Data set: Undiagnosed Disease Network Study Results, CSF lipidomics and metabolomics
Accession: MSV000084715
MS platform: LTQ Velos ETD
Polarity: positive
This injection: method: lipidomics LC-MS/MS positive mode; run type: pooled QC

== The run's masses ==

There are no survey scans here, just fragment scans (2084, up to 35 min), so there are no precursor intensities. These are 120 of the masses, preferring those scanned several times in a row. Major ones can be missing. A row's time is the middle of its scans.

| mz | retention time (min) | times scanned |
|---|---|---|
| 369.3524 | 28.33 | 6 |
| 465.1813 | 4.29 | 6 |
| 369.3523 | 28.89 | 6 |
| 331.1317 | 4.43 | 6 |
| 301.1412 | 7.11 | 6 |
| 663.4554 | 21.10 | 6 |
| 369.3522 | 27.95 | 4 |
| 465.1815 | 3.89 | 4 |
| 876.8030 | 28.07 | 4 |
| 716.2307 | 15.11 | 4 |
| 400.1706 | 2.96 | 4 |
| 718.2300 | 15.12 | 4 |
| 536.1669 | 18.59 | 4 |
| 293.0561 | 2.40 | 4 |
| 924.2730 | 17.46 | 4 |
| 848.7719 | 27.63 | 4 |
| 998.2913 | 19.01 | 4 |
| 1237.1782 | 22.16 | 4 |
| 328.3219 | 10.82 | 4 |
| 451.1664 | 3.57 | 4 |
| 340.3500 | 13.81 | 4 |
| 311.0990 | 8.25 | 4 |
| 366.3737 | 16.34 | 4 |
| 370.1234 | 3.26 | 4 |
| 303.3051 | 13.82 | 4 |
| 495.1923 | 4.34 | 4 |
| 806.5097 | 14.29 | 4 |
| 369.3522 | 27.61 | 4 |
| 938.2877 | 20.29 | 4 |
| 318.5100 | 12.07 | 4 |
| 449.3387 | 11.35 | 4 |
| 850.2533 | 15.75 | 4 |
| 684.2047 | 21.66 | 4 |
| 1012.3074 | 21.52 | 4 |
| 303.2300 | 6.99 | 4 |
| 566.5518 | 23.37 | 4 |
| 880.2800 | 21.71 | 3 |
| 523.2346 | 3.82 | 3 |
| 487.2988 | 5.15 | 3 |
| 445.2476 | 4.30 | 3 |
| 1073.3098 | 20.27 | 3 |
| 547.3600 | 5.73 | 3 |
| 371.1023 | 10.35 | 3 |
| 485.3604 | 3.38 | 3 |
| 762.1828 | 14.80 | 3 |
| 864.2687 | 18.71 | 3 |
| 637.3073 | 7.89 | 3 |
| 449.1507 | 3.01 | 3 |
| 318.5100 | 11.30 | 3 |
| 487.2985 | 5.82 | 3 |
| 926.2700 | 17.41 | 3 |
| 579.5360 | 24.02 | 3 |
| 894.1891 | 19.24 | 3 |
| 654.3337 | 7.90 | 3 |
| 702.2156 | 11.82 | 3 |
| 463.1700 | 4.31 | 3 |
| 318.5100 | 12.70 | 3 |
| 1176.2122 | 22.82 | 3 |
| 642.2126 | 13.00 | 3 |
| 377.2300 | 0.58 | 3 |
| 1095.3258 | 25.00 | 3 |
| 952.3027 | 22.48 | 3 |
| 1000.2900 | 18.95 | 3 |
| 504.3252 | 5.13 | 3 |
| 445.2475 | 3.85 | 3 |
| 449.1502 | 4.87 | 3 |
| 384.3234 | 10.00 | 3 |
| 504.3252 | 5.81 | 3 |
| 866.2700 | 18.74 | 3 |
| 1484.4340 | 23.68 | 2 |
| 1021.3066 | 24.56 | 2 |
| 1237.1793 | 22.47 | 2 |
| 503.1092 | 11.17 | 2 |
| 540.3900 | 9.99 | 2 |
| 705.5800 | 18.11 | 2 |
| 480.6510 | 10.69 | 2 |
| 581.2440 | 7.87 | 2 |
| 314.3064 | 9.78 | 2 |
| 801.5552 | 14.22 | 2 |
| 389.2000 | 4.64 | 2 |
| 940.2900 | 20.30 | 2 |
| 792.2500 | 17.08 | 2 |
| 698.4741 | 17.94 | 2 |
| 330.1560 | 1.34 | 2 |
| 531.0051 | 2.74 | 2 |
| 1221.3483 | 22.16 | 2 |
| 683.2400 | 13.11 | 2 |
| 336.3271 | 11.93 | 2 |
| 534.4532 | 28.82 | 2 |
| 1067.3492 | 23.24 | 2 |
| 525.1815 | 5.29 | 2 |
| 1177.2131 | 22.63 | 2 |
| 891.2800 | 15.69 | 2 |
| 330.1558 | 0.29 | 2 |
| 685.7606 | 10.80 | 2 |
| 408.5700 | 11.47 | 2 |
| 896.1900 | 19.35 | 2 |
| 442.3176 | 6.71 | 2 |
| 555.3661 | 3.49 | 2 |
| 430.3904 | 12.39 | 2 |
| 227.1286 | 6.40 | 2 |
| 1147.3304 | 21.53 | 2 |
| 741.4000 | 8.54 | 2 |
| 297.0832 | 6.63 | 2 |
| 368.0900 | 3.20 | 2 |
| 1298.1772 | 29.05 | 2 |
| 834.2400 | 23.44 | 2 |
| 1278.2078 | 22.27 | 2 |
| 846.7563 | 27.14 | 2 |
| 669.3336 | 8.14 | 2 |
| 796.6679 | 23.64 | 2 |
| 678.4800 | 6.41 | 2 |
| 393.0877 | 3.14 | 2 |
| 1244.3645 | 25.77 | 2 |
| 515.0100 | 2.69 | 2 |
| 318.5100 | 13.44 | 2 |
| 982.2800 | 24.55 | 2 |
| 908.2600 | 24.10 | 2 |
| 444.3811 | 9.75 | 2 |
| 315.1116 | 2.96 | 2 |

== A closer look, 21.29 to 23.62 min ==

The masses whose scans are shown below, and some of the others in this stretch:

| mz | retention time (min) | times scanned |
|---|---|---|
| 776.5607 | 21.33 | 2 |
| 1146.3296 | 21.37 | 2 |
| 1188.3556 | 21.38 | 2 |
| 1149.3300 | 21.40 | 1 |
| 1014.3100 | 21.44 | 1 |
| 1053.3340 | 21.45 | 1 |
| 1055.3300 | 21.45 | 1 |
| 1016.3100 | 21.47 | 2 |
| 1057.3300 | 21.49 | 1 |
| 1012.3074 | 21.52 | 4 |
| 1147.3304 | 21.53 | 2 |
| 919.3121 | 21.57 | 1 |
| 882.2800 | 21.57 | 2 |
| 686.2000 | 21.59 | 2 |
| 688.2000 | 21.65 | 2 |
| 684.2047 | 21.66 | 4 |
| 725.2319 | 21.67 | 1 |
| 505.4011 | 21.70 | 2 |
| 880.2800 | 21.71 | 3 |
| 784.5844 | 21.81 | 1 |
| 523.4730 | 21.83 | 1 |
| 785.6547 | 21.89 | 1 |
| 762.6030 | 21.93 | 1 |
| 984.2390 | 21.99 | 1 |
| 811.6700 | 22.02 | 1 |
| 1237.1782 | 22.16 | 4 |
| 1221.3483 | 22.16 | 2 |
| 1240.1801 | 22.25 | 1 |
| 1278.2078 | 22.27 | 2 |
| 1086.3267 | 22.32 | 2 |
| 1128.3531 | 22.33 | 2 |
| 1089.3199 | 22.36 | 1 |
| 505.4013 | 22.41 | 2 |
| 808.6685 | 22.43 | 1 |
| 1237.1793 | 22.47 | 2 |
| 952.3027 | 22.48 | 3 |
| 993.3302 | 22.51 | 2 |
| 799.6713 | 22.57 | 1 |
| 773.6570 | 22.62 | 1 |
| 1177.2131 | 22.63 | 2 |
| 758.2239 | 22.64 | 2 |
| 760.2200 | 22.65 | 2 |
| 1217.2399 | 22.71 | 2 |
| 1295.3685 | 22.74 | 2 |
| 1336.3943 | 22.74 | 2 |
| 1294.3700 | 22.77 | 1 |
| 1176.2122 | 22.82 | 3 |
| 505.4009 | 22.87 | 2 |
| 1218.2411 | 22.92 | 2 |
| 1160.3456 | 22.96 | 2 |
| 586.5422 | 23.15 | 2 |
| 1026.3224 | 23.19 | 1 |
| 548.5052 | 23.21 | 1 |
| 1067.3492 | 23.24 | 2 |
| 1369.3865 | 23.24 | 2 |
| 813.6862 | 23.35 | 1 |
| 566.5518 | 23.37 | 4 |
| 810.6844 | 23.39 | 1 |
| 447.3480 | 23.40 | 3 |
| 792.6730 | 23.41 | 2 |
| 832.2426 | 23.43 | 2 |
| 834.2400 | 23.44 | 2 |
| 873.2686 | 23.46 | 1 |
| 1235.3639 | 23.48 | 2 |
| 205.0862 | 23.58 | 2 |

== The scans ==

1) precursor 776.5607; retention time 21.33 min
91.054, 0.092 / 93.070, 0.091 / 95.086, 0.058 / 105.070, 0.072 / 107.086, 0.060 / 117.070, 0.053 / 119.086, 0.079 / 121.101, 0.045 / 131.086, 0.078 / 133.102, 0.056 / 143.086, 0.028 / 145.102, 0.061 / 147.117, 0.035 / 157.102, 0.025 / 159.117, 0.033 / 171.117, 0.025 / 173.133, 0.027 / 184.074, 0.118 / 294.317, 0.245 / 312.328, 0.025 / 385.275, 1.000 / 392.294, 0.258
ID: The ion is C45H79NO7P+. Confidence 1.00. Likely class: Glycerophospholipids.
Annotated peaks: 392.294: C20H43NO4P+; 385.275: C25H37O3+; 294.317: C20H40N+; 184.074: C5H15NO4P+; 145.102: C11H13+; 133.102: C10H13+; 131.086: C10H11+; 121.101: C9H13+; 119.086: C9H11+; 117.070: C9H9+; 107.086: C8H11+; 105.070: C8H9+; 95.086: C7H11+; 93.070: C7H9+; 91.054: C7H7+

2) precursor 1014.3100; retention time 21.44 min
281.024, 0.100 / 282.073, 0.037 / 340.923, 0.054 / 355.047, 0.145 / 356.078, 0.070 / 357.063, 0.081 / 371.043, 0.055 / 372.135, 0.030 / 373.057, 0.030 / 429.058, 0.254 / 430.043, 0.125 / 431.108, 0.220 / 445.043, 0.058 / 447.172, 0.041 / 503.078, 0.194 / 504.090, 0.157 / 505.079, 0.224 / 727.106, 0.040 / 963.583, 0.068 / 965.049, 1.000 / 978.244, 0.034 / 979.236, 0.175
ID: Likely siloxane background ion. This scan alone may not settle the call. Confidence 0.92.

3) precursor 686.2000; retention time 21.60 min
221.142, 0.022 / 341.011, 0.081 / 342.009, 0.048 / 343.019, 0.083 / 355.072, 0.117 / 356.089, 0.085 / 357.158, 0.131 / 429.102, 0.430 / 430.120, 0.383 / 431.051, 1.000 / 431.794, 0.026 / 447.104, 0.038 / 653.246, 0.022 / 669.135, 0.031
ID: Likely siloxane background ion. This scan alone may not settle the call. Confidence 0.93.

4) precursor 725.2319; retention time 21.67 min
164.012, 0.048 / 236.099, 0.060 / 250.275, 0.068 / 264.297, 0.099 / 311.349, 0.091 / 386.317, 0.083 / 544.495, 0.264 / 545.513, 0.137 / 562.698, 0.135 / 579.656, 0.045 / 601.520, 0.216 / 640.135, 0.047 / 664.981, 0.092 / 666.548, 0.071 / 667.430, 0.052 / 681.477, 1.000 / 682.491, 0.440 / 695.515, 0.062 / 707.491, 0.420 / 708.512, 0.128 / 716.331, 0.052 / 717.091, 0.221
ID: Best ion formula, uncertain: C33H41O18+. This scan alone may not settle the call. Some main peaks are unassigned, so the spectrum may be mixed.

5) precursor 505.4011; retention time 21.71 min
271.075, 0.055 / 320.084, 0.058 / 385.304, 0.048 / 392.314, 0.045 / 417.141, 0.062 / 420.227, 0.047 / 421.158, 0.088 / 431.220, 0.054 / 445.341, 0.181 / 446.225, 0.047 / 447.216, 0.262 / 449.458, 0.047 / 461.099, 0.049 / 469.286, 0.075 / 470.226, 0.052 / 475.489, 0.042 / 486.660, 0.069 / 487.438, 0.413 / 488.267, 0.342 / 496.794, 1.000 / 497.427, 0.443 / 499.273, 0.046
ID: Best ion formula, uncertain: C30H53N2O4+. This scan alone may not settle the call. Some main peaks are unassigned, so the spectrum may be mixed.

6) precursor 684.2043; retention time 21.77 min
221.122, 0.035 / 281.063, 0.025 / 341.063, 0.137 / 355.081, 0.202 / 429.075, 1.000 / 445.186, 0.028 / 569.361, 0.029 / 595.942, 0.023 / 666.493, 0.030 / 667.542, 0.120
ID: Likely siloxane background ion. This scan alone may not settle the call. Confidence 0.93.

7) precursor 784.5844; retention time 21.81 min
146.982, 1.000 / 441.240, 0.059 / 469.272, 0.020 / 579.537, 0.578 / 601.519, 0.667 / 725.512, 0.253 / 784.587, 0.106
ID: Best ion formula, uncertain: C42H84NNaO8P+. Confidence 0.63. Likely class: Glycerophospholipids.
Annotated peaks: 784.587: precursor; 725.512: C39H75NaO8P+; 579.537: C37H71O4+; 441.240: C21H39NaO6P+; 146.982: C2H5NaO4P+

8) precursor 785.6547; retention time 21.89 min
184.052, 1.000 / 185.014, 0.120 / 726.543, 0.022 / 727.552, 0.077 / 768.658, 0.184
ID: Likely the lipid SM 40:2;O2 (C45H89N2O6P, [M+H]+). This scan alone may not settle the call. Confidence 0.88.
Annotated peaks: 184.052: C12H8O2+•

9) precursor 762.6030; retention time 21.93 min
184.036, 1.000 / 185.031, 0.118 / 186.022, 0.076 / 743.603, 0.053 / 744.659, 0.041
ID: Best ion formula, uncertain: C42H85NO8P+.

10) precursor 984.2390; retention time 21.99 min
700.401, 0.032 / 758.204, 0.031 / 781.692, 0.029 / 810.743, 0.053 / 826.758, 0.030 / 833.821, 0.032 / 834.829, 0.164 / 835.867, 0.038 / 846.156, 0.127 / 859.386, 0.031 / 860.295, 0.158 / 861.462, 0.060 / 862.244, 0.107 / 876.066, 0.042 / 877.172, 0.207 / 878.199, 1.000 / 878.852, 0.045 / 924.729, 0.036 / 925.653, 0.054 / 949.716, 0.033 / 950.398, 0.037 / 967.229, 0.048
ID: Likely siloxane background ion. This scan alone may not settle the call. Confidence 0.93.

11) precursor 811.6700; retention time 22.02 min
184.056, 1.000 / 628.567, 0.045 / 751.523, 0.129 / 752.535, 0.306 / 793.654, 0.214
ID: Best ion formula, uncertain: C47H92N2O6P+. This scan alone may not settle the call. Some main peaks are unassigned, so the spectrum may be mixed.

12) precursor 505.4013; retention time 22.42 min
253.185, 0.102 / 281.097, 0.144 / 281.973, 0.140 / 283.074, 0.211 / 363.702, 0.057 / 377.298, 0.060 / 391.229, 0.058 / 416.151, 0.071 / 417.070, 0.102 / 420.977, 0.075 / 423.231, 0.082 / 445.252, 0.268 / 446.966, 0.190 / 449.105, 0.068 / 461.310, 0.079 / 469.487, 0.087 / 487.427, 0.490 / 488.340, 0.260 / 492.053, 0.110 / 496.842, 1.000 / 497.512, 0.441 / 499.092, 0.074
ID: Best ion formula, uncertain: C30H53N2O4+. This scan alone may not settle the call.

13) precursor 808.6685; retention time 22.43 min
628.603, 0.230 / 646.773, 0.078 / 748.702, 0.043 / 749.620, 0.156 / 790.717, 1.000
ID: Best ion formula, uncertain: C48H90NO8+. Some main peaks are unassigned, so the spectrum may be mixed.

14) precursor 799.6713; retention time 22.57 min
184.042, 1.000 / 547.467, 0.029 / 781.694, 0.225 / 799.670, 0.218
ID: The ion is C46H92N2O6P+. This scan alone may not settle the call.

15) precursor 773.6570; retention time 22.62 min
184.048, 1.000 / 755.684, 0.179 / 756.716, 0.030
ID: Best ion formula, uncertain: C44H90N2O6P+. This scan alone may not settle the call.

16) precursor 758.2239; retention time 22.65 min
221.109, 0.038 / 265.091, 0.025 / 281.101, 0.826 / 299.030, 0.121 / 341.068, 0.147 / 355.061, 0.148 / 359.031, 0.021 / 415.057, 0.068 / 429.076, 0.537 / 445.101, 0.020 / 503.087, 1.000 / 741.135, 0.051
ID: Likely siloxane background ion. This scan alone may not settle the call. Confidence 0.93.

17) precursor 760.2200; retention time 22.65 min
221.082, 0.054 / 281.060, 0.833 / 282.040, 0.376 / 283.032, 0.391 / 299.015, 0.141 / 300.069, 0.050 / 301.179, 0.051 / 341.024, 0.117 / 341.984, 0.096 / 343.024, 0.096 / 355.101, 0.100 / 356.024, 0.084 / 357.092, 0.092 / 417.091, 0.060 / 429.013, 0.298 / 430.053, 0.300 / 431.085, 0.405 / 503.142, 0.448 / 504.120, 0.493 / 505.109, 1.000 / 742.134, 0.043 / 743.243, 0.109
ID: Likely siloxane background ion. This scan alone may not settle the call. Confidence 0.93.

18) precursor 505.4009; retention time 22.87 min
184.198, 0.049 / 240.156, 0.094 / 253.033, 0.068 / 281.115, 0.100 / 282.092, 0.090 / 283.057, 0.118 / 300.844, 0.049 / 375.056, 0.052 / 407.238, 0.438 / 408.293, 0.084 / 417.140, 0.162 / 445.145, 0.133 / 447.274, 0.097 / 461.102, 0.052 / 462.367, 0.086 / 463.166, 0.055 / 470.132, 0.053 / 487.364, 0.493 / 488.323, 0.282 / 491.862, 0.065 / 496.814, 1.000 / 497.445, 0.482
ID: Best ion formula, uncertain: C30H53N2O4+. This scan alone may not settle the call.

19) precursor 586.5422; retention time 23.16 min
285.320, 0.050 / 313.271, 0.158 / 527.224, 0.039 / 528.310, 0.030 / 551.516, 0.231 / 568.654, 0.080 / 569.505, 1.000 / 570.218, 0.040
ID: Best ion formula, uncertain: C35H72NO5+.

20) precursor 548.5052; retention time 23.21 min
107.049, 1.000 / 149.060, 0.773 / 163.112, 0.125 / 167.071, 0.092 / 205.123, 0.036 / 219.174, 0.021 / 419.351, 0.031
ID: [M+NH4]+ of C35H62O3; probably Irganox 1076, CCCCCCCCCCCCCCCCCCOC(=O)CCc1cc(C(C)(C)C)c(O)c(C(C)(C)C)c1 or a near isomer. Confidence 0.81. Likely class: Fatty Acyls.
Annotated peaks: 167.071: C9H11O3+; 163.112: C11H15O+; 149.060: C9H9O2+; 107.049: C7H7O+

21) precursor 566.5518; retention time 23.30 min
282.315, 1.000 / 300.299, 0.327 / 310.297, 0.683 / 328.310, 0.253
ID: The ion is C36H72NO3+. This scan alone may not settle the call.

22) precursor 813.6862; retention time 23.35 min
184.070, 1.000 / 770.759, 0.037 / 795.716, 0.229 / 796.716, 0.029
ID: Best ion formula, uncertain: C47H94N2O6P+.

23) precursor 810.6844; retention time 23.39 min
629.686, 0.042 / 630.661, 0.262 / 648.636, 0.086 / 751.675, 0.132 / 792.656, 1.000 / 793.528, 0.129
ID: Best ion formula, uncertain: C48H92NO8+. This scan alone may not settle the call. Some main peaks are unassigned, so the spectrum may be mixed.

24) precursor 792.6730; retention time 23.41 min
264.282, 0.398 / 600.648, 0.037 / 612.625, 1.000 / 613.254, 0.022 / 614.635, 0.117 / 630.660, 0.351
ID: Best ion formula, uncertain: C48H90NO7+.

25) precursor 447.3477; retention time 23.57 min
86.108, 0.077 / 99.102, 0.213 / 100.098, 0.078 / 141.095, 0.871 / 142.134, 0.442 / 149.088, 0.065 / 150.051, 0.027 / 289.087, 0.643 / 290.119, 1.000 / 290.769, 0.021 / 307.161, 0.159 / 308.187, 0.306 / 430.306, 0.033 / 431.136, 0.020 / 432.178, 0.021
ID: Best ion formula, uncertain: C28H47O4+. Some main peaks are unassigned, so the spectrum may be mixed.

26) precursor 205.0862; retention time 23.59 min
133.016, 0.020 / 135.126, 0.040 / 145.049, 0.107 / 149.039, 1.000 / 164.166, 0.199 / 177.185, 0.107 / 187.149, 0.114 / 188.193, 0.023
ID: Best ion formula, uncertain: C12H13O3+.

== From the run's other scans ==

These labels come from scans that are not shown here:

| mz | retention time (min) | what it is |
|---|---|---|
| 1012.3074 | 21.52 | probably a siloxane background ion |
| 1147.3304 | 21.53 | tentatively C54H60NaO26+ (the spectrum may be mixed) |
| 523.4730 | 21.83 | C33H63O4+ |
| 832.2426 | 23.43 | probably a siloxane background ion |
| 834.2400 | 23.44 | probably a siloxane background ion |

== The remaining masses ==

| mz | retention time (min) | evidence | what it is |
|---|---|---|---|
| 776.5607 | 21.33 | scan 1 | C45H79NO7P+ |
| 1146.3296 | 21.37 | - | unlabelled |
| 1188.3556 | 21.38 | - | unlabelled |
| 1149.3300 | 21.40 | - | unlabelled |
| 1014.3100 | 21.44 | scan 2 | probably a siloxane background ion |
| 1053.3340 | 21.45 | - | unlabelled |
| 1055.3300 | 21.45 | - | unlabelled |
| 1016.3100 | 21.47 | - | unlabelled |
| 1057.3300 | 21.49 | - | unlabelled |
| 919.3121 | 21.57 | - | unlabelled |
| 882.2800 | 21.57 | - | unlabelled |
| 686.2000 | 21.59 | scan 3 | probably a siloxane background ion |
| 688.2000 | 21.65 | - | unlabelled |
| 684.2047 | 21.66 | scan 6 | probably a siloxane background ion |
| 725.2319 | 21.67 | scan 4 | tentatively C33H41O18+ (the spectrum may be mixed) |
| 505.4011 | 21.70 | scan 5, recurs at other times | tentatively C30H53N2O4+ (the spectrum may be mixed) (perhaps background, or a peak's tail) |
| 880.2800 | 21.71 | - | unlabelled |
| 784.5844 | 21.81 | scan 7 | tentatively C42H84NNaO8P+ |
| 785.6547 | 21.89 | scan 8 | likely SM 40:2;O2, C45H89N2O6P [M+H]+ |
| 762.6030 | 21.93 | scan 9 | tentatively C42H85NO8P+ |
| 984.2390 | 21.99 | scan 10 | probably a siloxane background ion |
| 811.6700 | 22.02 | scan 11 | tentatively C47H92N2O6P+ (the spectrum may be mixed) |
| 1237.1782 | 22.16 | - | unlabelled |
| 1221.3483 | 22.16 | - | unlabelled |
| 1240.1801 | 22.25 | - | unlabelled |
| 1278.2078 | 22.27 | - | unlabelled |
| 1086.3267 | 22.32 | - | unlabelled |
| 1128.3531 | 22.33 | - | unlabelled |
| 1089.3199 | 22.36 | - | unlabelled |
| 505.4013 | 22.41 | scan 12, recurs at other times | tentatively C30H53N2O4+ (perhaps background, or a peak's tail) |
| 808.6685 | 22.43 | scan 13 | tentatively C48H90NO8+ (the spectrum may be mixed) |
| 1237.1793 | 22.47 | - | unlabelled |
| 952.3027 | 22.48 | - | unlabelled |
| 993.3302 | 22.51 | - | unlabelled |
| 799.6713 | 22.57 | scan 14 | probably C46H92N2O6P+ |
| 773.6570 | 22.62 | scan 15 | tentatively C44H90N2O6P+ |
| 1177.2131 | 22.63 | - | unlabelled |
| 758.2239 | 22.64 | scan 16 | probably a siloxane background ion |
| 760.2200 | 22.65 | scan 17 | probably a siloxane background ion |
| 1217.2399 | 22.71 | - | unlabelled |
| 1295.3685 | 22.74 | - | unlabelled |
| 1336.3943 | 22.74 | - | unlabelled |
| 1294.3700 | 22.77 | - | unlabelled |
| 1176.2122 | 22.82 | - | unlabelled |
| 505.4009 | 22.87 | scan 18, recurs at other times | tentatively C30H53N2O4+ (perhaps background, or a peak's tail) |
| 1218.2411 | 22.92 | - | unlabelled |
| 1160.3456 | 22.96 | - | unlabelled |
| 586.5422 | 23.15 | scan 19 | tentatively C35H72NO5+ |
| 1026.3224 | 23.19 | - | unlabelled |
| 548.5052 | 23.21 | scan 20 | likely Irganox 1076 or an isomer, C35H62O3 [M+NH4]+, usually a lab contaminant |
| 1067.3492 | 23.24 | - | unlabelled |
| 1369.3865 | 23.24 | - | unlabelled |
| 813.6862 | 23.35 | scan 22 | tentatively C47H94N2O6P+ |
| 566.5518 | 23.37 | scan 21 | probably C36H72NO3+ |
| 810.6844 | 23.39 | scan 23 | tentatively C48H92NO8+ (the spectrum may be mixed) |
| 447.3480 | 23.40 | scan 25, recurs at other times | tentatively C28H47O4+ (the spectrum may be mixed) (perhaps background, or a peak's tail) |
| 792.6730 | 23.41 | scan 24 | tentatively C48H90NO7+ |
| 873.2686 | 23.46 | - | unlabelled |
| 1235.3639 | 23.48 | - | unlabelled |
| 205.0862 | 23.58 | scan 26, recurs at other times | tentatively C12H13O3+ (perhaps background, or a peak's tail) |